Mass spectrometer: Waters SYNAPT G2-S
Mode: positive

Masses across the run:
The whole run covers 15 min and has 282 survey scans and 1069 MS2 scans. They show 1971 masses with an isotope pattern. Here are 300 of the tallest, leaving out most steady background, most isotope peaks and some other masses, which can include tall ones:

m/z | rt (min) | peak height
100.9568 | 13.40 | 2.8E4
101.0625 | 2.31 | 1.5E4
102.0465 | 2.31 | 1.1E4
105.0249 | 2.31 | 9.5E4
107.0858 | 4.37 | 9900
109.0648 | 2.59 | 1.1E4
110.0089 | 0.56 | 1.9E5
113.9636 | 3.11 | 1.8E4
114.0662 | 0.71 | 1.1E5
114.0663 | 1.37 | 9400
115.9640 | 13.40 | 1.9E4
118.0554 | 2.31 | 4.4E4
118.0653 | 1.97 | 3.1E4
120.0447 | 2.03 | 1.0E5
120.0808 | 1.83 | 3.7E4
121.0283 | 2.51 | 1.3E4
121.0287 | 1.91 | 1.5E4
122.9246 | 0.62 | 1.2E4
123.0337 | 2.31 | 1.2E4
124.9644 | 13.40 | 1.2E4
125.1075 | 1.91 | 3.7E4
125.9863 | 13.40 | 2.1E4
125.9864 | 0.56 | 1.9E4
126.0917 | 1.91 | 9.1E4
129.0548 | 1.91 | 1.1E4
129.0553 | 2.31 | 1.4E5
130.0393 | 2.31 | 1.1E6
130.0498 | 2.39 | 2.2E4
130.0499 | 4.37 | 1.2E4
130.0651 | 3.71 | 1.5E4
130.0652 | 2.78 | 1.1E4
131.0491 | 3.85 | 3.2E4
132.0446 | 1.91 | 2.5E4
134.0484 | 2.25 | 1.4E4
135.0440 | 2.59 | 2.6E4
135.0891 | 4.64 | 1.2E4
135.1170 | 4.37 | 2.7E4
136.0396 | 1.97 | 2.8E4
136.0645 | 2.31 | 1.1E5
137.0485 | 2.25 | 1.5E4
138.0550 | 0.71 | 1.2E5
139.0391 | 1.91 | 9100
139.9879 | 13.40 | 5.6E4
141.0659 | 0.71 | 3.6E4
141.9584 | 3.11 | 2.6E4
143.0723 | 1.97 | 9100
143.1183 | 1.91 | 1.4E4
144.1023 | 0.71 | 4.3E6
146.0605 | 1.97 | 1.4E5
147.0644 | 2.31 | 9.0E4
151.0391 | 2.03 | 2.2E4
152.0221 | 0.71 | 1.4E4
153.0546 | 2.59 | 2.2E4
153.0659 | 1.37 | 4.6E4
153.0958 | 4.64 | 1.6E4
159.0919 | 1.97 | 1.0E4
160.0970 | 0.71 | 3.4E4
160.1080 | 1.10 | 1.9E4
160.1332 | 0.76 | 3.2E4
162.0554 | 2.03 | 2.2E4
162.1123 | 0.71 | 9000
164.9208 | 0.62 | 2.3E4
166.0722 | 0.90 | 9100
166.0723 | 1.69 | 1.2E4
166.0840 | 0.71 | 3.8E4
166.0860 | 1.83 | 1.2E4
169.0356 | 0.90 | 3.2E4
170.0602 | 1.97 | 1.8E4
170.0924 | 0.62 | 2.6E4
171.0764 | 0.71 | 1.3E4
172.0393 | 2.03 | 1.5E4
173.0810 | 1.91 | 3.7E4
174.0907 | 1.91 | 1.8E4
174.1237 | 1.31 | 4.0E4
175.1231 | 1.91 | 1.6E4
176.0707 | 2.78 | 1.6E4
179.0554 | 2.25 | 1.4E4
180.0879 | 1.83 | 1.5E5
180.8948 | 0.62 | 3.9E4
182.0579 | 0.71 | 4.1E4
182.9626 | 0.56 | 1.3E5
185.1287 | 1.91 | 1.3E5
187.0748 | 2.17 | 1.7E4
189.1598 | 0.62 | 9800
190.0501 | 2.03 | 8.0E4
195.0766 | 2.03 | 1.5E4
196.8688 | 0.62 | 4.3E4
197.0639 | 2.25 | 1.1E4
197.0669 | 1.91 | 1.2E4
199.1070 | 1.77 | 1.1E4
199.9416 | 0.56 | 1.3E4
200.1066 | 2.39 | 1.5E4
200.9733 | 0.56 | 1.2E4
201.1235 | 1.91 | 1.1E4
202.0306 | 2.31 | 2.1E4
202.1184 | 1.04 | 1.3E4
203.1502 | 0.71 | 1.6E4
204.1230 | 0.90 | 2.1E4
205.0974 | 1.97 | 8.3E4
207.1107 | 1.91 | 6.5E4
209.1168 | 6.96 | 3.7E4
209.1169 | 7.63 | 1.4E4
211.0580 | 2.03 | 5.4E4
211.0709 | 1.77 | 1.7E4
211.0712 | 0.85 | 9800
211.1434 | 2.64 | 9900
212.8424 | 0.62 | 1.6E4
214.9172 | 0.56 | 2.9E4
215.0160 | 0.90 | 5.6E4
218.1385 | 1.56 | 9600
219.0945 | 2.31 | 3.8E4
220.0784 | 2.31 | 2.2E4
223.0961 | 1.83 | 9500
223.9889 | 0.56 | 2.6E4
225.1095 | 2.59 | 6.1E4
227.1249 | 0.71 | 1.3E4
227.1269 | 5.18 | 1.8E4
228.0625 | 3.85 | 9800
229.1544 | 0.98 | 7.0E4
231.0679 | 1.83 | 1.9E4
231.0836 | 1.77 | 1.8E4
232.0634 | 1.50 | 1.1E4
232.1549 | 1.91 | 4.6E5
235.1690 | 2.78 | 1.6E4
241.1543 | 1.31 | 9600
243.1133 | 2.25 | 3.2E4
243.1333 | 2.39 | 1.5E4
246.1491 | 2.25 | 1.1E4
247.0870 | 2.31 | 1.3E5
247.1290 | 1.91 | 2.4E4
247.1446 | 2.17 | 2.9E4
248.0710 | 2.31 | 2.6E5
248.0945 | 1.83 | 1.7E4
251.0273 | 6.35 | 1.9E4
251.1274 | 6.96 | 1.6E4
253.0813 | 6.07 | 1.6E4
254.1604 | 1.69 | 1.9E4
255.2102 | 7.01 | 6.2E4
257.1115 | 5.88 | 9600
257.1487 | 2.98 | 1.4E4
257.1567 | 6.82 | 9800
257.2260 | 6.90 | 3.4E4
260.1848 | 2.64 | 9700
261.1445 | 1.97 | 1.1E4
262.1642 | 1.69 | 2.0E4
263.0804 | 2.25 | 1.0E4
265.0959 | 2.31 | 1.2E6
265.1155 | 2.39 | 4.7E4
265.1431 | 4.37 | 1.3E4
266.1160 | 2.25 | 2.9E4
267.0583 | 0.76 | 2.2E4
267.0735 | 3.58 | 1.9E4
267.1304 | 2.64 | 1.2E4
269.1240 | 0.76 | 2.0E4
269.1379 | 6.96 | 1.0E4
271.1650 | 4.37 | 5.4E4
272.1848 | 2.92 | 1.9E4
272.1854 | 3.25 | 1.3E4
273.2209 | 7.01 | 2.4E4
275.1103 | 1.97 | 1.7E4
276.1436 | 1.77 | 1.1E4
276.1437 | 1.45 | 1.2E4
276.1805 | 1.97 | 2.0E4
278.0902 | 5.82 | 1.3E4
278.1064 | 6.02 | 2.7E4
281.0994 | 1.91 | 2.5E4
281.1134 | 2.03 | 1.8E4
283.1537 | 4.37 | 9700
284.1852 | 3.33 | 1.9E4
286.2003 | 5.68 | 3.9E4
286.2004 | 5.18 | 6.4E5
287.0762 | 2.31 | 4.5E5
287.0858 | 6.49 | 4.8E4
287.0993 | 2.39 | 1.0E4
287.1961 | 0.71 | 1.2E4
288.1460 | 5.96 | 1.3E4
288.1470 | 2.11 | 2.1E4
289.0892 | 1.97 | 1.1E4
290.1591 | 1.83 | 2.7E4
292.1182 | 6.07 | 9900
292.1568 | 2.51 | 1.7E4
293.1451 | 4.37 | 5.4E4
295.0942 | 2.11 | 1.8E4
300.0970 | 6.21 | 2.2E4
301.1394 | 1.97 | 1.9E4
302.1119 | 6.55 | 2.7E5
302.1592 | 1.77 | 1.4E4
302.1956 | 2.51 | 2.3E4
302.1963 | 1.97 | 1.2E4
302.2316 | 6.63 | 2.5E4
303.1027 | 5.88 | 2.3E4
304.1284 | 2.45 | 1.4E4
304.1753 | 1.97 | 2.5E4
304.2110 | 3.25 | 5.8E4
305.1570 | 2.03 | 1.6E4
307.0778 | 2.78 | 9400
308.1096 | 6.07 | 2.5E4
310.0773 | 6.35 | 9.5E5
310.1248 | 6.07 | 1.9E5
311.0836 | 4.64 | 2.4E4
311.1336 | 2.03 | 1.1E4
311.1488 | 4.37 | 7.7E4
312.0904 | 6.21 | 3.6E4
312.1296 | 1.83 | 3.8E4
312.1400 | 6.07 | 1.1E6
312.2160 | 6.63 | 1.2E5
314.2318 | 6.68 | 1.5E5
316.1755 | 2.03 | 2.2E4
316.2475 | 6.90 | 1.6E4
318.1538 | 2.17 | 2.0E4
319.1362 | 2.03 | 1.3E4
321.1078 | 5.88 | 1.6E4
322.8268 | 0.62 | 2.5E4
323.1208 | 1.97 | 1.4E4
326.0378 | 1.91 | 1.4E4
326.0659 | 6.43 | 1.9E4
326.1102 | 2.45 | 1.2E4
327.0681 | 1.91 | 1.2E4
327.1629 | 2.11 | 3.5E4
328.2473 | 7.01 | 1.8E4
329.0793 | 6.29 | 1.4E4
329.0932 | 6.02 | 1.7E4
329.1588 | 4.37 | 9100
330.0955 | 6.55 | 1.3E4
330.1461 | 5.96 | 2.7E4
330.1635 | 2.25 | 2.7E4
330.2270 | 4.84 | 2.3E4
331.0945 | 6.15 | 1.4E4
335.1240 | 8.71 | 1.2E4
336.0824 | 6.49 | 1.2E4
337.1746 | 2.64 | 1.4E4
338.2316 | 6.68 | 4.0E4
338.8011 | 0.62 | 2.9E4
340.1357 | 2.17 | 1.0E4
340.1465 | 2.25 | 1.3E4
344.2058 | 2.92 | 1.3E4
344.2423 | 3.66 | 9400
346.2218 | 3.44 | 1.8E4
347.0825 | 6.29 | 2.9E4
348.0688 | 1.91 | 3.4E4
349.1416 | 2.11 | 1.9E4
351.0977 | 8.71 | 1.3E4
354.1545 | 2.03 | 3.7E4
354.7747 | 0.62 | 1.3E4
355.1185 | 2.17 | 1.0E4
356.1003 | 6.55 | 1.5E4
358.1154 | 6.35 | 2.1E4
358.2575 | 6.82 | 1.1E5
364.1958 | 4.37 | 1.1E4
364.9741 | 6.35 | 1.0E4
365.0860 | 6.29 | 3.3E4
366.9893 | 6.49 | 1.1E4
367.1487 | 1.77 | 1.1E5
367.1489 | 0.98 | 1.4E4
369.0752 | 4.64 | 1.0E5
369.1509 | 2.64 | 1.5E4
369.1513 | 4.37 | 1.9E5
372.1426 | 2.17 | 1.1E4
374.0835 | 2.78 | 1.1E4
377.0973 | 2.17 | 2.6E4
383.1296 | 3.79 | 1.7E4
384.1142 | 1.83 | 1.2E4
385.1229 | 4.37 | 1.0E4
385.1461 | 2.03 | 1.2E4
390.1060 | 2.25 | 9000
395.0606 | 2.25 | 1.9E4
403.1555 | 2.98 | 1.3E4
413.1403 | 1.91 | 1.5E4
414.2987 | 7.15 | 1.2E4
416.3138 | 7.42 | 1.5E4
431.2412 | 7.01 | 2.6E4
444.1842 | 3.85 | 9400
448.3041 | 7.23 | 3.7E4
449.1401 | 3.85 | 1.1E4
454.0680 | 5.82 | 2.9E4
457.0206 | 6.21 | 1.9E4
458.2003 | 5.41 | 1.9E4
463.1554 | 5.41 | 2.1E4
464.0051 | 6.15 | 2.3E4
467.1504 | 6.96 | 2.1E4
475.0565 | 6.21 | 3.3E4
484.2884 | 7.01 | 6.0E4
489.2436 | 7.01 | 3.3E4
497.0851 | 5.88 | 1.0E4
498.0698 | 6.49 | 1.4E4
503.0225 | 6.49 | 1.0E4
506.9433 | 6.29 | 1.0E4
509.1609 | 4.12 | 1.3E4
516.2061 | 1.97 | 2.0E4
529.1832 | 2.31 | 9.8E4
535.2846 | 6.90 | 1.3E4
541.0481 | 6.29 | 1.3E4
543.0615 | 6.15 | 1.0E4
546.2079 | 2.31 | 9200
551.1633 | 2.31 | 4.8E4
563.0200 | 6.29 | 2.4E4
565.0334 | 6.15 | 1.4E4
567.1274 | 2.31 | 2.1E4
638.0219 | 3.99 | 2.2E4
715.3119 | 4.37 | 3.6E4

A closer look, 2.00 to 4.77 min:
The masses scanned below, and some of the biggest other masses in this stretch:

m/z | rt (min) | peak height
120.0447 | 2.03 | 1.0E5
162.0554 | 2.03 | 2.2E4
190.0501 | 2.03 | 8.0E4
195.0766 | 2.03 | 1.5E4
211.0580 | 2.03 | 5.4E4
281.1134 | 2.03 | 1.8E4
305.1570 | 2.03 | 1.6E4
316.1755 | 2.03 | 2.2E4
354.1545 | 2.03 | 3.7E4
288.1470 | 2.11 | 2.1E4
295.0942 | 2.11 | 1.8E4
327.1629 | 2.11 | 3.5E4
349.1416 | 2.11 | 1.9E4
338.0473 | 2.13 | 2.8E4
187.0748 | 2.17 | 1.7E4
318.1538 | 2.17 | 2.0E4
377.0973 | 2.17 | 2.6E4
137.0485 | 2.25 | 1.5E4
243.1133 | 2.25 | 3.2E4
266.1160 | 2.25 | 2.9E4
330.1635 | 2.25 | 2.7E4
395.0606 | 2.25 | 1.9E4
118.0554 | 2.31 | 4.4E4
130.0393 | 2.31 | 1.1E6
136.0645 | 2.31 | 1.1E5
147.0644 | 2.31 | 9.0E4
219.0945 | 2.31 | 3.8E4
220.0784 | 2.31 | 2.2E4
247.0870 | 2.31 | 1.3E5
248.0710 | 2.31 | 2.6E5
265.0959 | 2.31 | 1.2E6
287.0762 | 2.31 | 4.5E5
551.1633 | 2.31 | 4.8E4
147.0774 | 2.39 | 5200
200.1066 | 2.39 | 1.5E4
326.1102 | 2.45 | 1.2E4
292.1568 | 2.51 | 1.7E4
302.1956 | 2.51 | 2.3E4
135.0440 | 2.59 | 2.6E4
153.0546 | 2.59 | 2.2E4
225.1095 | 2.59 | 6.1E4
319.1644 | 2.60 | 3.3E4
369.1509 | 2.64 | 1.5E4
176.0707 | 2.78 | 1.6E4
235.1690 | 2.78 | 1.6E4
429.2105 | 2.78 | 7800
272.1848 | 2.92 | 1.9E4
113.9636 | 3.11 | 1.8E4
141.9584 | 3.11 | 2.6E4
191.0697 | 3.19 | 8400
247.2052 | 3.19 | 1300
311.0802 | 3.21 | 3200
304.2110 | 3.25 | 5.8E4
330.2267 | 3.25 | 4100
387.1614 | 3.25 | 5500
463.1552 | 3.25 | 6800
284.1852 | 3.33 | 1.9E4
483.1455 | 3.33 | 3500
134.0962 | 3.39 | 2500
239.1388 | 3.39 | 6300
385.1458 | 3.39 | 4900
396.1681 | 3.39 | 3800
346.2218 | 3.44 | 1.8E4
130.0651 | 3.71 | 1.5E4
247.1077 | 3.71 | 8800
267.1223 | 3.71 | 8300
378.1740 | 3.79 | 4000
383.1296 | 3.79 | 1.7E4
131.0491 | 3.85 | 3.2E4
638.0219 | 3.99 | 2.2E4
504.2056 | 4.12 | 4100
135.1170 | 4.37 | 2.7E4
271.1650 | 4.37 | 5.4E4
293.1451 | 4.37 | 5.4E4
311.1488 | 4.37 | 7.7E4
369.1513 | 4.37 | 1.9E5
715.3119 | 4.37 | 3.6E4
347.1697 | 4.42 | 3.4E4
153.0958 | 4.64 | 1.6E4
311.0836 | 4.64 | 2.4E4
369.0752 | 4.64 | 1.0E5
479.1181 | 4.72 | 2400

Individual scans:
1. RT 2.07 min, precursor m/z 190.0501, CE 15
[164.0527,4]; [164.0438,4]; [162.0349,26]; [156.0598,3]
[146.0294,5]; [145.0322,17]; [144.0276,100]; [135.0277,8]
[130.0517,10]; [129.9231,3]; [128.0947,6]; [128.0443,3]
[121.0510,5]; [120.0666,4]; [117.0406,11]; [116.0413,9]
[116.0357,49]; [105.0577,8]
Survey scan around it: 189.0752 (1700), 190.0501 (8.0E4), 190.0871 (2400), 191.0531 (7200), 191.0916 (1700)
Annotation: Composition C10H8NO3+; not identified further. A better scan would help confirm this. Some main peaks are unassigned, so the spectrum may be mixed.

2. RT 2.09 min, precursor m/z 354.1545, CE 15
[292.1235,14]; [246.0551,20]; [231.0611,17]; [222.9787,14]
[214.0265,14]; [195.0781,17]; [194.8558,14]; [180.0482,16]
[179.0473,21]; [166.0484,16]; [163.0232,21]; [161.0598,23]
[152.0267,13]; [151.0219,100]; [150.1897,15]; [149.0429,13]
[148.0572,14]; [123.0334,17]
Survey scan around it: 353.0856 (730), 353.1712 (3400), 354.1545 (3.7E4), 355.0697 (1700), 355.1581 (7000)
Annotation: Tentative composition C17H24NO7+. A better scan would help confirm this. Some main peaks are unassigned, so the spectrum may be mixed.

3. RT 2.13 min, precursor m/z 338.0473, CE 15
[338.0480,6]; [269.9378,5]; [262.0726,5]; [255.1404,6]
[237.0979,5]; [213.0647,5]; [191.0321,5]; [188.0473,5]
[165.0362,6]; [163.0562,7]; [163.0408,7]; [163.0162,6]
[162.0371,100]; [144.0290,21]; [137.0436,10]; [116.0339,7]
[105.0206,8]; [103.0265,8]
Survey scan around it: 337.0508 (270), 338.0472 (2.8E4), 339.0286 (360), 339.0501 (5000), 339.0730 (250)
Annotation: Small ions: 116.0339 C4H6NO3+.

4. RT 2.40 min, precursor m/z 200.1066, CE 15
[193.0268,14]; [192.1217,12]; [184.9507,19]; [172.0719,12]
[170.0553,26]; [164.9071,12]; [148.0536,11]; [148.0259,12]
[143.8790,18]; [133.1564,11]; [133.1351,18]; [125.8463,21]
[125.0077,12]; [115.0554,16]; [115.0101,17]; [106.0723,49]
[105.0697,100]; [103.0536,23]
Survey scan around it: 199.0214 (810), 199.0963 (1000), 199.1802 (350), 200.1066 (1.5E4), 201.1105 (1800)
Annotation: Tentative composition C13H14NO+. Some main peaks are unassigned, so the spectrum may be mixed.

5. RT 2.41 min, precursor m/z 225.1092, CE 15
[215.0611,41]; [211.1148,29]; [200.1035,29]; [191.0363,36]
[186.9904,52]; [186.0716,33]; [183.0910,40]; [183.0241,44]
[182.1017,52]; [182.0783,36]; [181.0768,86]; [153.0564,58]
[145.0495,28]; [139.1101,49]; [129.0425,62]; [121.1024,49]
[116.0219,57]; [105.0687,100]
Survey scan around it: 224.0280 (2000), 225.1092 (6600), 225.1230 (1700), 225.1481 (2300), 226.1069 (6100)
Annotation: Neutral losses: C3H2O3 to 139.1101. The spectrum may be mixed.

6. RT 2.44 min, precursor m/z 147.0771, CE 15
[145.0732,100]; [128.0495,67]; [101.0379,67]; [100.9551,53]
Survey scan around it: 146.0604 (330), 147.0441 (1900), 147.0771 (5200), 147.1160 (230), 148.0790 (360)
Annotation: Tentative composition C5H11N2O3+. Another ion of the same compound would help confirm this. Some main peaks are unassigned, so the spectrum may be mixed.

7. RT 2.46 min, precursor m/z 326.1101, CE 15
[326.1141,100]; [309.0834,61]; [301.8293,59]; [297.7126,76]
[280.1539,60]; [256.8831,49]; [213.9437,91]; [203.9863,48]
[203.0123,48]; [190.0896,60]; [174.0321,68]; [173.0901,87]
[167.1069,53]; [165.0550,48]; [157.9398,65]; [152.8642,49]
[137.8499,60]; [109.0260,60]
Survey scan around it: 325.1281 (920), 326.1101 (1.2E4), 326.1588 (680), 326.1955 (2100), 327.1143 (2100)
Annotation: Composition C15H17N3NaO4+; not identified further. A better scan would help confirm this. Some main peaks are unassigned, so the spectrum may be mixed.

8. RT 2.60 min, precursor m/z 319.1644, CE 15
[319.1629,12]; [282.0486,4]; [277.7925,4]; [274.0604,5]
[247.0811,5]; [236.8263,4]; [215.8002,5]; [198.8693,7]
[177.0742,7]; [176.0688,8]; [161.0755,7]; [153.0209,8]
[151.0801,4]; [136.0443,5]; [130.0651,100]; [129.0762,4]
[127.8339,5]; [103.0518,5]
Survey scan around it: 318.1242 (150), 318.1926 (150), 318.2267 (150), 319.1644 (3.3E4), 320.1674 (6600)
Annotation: Composition C17H23N2O4+; not identified further. Confidence 0.90. Class: Indoles and derivatives.
Fragment ions: m/z 130.0651 C9H8N+; m/z 319.1629 C17H23N2O4+ (precursor)

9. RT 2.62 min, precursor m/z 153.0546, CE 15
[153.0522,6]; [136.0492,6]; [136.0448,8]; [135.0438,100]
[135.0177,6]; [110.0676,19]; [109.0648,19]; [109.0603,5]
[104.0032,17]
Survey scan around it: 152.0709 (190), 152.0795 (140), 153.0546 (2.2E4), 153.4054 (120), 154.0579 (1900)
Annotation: C8H9O3+; most likely C8H8O3 as [M+H]+. No structure assigned. Confidence 0.93.
Fragment ions: m/z 109.0648 C7H9O+; m/z 135.0438 C8H7O2+

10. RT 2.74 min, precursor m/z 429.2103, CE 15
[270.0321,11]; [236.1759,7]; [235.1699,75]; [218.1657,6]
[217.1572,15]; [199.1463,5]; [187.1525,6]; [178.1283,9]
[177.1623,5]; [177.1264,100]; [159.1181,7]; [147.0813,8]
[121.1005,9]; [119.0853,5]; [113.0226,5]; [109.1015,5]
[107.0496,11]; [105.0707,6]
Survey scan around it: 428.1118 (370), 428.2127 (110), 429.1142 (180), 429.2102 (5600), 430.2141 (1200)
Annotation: C21H33O9+; most likely C21H32O9 as [M+H]+. No structure assigned. Confidence 0.92.
Fragment ions: m/z 105.0707 C8H9+; m/z 107.0496 C7H7O+; m/z 109.1015 C8H13+; m/z 113.0226 C5H5O3+; m/z 119.0853 C9H11+; m/z 121.1005 C9H13+; m/z 147.0813 C10H11O+; m/z 159.1181 C12H15+; m/z 177.1264 C12H17O+; m/z 217.1572 C15H21O+; m/z 235.1699 C15H23O2+

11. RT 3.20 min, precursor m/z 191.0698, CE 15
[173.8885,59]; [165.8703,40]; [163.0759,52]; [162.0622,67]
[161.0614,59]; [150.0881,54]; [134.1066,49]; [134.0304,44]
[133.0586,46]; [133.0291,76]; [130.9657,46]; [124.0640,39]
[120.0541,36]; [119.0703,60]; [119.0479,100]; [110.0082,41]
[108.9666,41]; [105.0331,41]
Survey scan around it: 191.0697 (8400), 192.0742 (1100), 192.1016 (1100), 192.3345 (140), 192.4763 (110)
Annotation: Tentative composition C11H11O3+. Some main peaks are unassigned, so the spectrum may be mixed.

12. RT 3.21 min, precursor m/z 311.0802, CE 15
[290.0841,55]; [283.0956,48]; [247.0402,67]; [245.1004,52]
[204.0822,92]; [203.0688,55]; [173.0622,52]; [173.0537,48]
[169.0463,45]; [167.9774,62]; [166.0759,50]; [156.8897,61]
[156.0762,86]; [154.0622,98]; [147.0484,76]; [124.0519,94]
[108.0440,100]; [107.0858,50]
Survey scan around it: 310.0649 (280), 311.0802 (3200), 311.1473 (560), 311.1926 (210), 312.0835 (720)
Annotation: Tentatively Sulfadimethoxine, COc1cc(NS(=O)(=O)c2ccc(N)cc2)nc(OC)n1 or a related isomer (C12H14N4O4S, [M+H]+). Confidence 0.52.
Fragment ions: m/z 107.0858 C8H11+; m/z 108.0440 C6H6NO+; m/z 147.0484 C6H11O2S+; m/z 154.0622 C6H8N3O2+; m/z 156.0762 C6H10N3O2+
Structure candidates for C12H14N4O4S [M+H]+, most likely first: Sulfadimethoxine, COc1cc(NS(=O)(=O)c2ccc(N)cc2)nc(OC)n1: 32%; Sulfadoxine, COc1ncnc(NS(=O)(=O)c2ccc(N)cc2)c1OC: 5%; not listed: 63%

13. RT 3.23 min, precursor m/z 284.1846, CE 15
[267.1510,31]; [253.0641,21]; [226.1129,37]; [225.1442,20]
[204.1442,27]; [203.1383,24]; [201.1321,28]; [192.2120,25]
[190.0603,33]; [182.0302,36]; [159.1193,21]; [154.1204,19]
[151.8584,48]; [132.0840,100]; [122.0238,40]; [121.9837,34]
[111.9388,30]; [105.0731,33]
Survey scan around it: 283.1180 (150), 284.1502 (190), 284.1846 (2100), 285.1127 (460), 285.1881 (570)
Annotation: Tentative composition C15H26NO4+. A better scan would help confirm this. Some main peaks are unassigned, so the spectrum may be mixed.

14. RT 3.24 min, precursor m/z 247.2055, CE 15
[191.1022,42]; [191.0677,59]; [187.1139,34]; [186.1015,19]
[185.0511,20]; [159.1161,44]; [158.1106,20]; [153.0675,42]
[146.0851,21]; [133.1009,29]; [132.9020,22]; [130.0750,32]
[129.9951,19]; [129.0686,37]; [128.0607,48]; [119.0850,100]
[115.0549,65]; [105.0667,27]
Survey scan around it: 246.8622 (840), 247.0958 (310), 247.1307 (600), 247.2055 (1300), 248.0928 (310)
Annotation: Tentative composition C17H27O+. Some main peaks are unassigned, so the spectrum may be mixed. The spectrum may be mixed.

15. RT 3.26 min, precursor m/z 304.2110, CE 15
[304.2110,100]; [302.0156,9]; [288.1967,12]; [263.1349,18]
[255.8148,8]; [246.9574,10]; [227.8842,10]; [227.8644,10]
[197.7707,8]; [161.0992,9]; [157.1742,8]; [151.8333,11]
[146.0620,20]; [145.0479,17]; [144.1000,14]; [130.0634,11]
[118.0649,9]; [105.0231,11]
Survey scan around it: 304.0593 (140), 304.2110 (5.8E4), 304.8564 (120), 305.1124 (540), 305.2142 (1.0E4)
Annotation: Tentative composition C15H30NO5+. A better scan would help confirm this. Some main peaks are unassigned, so the spectrum may be mixed.

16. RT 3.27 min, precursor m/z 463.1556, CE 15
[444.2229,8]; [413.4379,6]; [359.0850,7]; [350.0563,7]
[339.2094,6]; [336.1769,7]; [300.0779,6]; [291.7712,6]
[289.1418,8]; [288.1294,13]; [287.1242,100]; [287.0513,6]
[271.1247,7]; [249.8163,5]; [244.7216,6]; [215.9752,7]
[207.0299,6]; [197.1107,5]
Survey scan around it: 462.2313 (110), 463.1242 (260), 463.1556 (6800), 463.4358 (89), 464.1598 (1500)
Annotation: C21H28NaO10+; most likely C21H28O10 as [M+Na]+. No structure assigned. A better scan would help confirm this. Confidence 0.91.
Fragment ions: m/z 207.0299 C10H7O5+; m/z 287.0513 C13H12NaO6+; m/z 287.1242 C15H20NaO4+
Structure candidates for C21H28O10 [M+Na]+, most likely first: gamma-CEHC glucuronide, Cc1c(OC2OC(C(=O)O)C(O)C(O)C2O)cc2c(c1C)OC(C)(CCC(=O)O)CC2: 40%; not listed: 60%

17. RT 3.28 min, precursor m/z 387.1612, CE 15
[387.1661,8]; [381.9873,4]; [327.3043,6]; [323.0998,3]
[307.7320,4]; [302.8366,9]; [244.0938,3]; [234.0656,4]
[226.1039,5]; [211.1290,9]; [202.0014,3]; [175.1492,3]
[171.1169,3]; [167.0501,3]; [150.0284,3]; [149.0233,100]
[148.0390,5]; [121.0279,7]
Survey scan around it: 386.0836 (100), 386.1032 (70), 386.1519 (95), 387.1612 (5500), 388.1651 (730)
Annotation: C16H28NaO9+; most likely C16H28O9 as [M+Na]+. No structure assigned. A better scan would help confirm this. Confidence 0.91.
Fragment ions: m/z 121.0279 C7H5O2+; m/z 149.0233 C8H5O3+; m/z 211.1290 C10H20NaO3+; m/z 387.1661 C16H28NaO9+ (precursor)

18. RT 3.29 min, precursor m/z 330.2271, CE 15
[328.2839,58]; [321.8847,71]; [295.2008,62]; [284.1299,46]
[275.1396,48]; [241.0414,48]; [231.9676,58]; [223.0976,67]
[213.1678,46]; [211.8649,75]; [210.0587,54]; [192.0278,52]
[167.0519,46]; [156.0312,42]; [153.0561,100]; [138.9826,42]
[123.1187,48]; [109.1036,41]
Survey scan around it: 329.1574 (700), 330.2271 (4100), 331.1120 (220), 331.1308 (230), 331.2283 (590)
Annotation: Tentative composition C17H32NO5+. A better scan would help confirm this. Some main peaks are unassigned, so the spectrum may be mixed.

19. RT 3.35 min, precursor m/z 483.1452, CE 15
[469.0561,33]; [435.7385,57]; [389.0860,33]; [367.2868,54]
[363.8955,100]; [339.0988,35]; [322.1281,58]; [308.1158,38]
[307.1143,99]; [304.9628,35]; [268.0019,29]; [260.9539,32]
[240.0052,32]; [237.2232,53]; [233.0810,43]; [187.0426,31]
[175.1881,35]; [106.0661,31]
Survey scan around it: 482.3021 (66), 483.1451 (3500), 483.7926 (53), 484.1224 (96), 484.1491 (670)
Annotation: Tentative composition C20H28NaO12+. A better scan would help confirm this. Some main peaks are unassigned, so the spectrum may be mixed.

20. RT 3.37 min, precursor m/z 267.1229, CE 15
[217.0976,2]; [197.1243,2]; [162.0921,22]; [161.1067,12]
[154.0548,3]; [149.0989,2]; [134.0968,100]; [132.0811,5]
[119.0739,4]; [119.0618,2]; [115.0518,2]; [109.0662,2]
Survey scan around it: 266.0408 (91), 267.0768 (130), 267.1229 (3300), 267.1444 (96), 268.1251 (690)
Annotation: Tentative composition C14H19O5+. A better scan would help confirm this. Some main peaks are unassigned, so the spectrum may be mixed.

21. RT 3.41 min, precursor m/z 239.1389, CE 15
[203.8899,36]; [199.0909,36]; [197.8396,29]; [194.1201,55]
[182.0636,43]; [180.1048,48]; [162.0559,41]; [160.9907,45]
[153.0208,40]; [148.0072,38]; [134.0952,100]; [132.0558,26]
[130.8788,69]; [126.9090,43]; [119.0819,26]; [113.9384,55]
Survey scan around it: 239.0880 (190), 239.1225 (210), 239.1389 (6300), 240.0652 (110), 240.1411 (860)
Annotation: Composition C12H19N2O3+; not identified further. A better scan would help confirm this. Some main peaks are unassigned, so the spectrum may be mixed.

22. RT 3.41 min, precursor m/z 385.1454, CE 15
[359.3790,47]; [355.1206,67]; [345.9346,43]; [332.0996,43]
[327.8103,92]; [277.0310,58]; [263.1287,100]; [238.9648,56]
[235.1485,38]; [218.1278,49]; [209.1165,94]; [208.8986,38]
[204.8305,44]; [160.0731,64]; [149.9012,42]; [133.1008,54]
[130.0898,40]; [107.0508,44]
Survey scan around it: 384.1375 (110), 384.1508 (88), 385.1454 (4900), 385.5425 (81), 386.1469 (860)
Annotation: Composition C16H26NaO9+; not identified further. A better scan would help confirm this. Some main peaks are unassigned, so the spectrum may be mixed.

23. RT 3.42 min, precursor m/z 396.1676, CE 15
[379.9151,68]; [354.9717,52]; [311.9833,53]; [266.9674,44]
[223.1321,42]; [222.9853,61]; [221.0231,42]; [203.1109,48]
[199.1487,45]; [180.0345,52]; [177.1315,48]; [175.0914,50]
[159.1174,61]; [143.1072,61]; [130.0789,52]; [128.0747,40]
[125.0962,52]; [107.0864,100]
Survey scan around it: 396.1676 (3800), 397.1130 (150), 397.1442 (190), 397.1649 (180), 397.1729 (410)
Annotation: Tentative composition C16H30NO8S+. A better scan would help confirm this.

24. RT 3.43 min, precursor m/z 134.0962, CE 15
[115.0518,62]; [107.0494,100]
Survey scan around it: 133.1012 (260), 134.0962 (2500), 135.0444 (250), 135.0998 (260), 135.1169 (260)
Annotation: Comes out with scan 21, which has this ion among its fragments, so it may be a piece formed before the scan. Without that clue: Composition C9H12N+; not identified further. A better scan would help confirm this. Some main peaks are unassigned, so the spectrum may be mixed.

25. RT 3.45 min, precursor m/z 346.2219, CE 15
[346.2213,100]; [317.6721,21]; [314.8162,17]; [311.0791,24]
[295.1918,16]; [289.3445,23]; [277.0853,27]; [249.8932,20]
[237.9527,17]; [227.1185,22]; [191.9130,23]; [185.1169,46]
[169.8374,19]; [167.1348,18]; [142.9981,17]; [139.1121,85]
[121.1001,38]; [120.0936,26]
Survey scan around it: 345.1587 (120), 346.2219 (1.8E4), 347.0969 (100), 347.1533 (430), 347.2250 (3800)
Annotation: Tentative composition C17H32NO6+. This spectrum alone may not be enough to confirm it. Some main peaks are unassigned, so the spectrum may be mixed.

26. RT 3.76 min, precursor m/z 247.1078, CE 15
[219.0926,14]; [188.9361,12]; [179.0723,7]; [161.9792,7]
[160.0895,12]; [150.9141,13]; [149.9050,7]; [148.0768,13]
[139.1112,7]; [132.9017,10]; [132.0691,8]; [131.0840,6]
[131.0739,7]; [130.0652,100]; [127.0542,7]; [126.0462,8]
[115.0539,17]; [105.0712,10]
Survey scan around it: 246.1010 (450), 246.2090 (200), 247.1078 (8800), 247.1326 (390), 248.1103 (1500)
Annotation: Tentative composition C13H15N2O3+. Confidence 0.68.
Fragment ions: m/z 105.0712 C8H9+; m/z 115.0539 C9H7+; m/z 127.0542 C10H7+; m/z 130.0652 C9H8N+; m/z 148.0768 C9H10NO+
Structure candidates for C13H14N2O3 [M+H]+, most likely first: Indole-3-acetyl-L-alanine, CC(NC(=O)Cc1c[nH]c2ccccc12)C(=O)O: 33%; not listed: 67%

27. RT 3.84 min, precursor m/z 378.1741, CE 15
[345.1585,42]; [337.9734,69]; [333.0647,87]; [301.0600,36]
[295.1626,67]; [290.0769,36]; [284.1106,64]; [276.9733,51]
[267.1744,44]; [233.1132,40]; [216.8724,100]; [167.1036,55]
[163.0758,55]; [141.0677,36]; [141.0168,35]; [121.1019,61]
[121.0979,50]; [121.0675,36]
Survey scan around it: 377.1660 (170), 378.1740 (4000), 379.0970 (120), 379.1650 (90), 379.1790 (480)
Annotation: Tentative composition C16H28NO9+. Another ion of the same compound would help confirm this. Some main peaks are unassigned, so the spectrum may be mixed.

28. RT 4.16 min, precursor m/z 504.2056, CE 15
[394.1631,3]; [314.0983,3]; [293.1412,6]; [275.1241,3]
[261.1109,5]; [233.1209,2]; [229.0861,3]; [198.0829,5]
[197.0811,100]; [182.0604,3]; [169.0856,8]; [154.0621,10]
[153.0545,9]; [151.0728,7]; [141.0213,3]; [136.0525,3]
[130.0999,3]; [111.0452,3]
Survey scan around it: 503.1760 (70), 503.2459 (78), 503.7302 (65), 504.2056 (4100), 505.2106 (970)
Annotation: C22H34NO12+; most likely C22H30O12 as [M+NH4]+. No structure assigned. Confidence 0.91.
Fragment ions: m/z 153.0545 C8H9O3+; m/z 169.0856 C9H13O3+; m/z 197.0811 C10H13O4+; m/z 261.1109 C15H17O4+

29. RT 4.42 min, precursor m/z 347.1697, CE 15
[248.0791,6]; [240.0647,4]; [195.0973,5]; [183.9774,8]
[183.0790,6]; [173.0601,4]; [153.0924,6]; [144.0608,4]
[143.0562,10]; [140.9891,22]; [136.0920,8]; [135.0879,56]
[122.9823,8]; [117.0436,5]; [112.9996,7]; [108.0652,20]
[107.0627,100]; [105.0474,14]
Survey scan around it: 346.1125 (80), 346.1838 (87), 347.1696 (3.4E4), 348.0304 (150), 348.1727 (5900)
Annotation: Tentative composition C16H27O8+. Another ion of the same compound would help confirm this. Some main peaks are unassigned, so the spectrum may be mixed.

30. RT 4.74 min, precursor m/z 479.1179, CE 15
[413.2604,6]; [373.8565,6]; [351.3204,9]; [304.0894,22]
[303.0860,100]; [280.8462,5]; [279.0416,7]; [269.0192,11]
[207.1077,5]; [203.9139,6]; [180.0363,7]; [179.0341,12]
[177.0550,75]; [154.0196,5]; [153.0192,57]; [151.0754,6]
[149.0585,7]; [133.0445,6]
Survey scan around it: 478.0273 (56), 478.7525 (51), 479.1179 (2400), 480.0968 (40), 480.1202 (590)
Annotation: Composition C22H23O12+; not identified further. Confidence 1.00.
Fragment ions: m/z 149.0585 C9H9O2+; m/z 151.0754 C9H11O2+; m/z 153.0192 C7H5O4+; m/z 177.0550 C10H9O3+; m/z 179.0341 C9H7O4+; m/z 303.0860 C16H15O6+

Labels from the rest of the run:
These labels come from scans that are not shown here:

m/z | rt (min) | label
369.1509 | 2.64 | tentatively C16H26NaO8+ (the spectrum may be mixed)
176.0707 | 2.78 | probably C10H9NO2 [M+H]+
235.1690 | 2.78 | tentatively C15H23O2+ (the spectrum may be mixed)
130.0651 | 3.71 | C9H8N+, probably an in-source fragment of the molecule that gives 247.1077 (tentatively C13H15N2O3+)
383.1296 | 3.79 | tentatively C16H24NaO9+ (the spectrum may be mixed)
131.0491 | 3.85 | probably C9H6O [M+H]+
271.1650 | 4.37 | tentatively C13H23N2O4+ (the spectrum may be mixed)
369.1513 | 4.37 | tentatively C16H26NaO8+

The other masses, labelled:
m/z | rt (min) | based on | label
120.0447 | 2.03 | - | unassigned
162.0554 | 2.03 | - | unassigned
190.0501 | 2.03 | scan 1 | probably C10H8NO3+ (the spectrum may be mixed)
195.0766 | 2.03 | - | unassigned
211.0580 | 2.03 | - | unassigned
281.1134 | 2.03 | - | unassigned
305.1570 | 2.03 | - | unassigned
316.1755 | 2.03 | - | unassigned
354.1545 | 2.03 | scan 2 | tentatively C17H24NO7+ (the spectrum may be mixed)
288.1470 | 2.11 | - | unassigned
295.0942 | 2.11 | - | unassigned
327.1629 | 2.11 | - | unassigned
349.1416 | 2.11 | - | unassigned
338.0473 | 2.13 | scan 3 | unassigned
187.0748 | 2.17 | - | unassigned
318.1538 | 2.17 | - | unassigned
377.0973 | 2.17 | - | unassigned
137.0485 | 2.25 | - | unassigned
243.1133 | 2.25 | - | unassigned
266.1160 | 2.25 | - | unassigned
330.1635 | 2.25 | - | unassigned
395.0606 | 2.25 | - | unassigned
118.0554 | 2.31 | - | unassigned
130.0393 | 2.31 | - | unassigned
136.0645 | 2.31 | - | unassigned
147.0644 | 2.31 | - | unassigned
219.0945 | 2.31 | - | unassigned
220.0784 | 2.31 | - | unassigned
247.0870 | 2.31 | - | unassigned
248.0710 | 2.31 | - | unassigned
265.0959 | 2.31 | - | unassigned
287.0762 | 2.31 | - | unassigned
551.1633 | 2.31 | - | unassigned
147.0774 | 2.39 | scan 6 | tentatively C5H11N2O3+ (the spectrum may be mixed)
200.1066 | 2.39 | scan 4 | tentatively C13H14NO+ (the spectrum may be mixed)
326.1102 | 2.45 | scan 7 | probably C15H17N3NaO4+ (the spectrum may be mixed)
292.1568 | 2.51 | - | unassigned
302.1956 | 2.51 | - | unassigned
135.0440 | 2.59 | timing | probably [M+H-H2O]+ of the molecule that gives 153.0546 (C8H8O3)
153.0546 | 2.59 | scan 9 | probably C8H8O3 [M+H]+
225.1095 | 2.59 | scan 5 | unassigned
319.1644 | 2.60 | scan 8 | C17H23N2O4+
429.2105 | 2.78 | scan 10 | probably C21H32O9 [M+H]+
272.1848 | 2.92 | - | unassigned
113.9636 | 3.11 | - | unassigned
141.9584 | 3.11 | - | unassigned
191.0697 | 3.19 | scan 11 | tentatively C11H11O3+ (the spectrum may be mixed)
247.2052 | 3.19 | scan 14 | tentatively C17H27O+ (the spectrum may be mixed)
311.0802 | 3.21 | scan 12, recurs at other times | tentatively Sulfadimethoxine or an isomer, C12H14N4O4S [M+H]+, often an added standard (perhaps background, or a peak's tail)
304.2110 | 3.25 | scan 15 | tentatively C15H30NO5+ (the spectrum may be mixed)
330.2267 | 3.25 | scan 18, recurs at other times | tentatively C17H32NO5+ (the spectrum may be mixed) (perhaps background, or a peak's tail)
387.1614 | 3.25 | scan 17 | probably C16H28O9 [M+Na]+
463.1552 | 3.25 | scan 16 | probably C21H28O10 [M+Na]+
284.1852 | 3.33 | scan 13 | tentatively C15H26NO4+ (the spectrum may be mixed)
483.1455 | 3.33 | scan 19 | tentatively C20H28NaO12+ (the spectrum may be mixed)
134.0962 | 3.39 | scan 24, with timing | C9H12N+, probably an in-source fragment of the molecule that gives 239.1388 (C12H19N2O3+)
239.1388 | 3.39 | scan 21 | probably C12H19N2O3+ (the spectrum may be mixed)
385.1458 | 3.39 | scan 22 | probably C16H26NaO9+ (the spectrum may be mixed)
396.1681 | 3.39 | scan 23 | tentatively C16H30NO8S+
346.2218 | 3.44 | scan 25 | tentatively C17H32NO6+ (the spectrum may be mixed)
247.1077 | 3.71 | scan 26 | tentatively C13H15N2O3+
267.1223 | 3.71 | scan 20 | tentatively C14H19O5+ (the spectrum may be mixed)
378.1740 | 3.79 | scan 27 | tentatively C16H28NO9+ (the spectrum may be mixed)
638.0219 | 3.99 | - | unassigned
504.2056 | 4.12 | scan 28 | probably C22H30O12 [M+NH4]+
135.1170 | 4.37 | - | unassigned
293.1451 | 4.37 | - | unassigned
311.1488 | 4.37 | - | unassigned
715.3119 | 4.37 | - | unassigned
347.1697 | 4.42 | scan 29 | tentatively C16H27O8+ (the spectrum may be mixed)
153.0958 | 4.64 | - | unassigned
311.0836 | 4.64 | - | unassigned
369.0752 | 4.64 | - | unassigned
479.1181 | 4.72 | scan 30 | C22H23O12+

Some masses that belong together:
- At 2.59 min, 2 masses probably come from one molecule, C8H8O3: 153.0546 [M+H]+ and 135.0440 [M+H-H2O]+.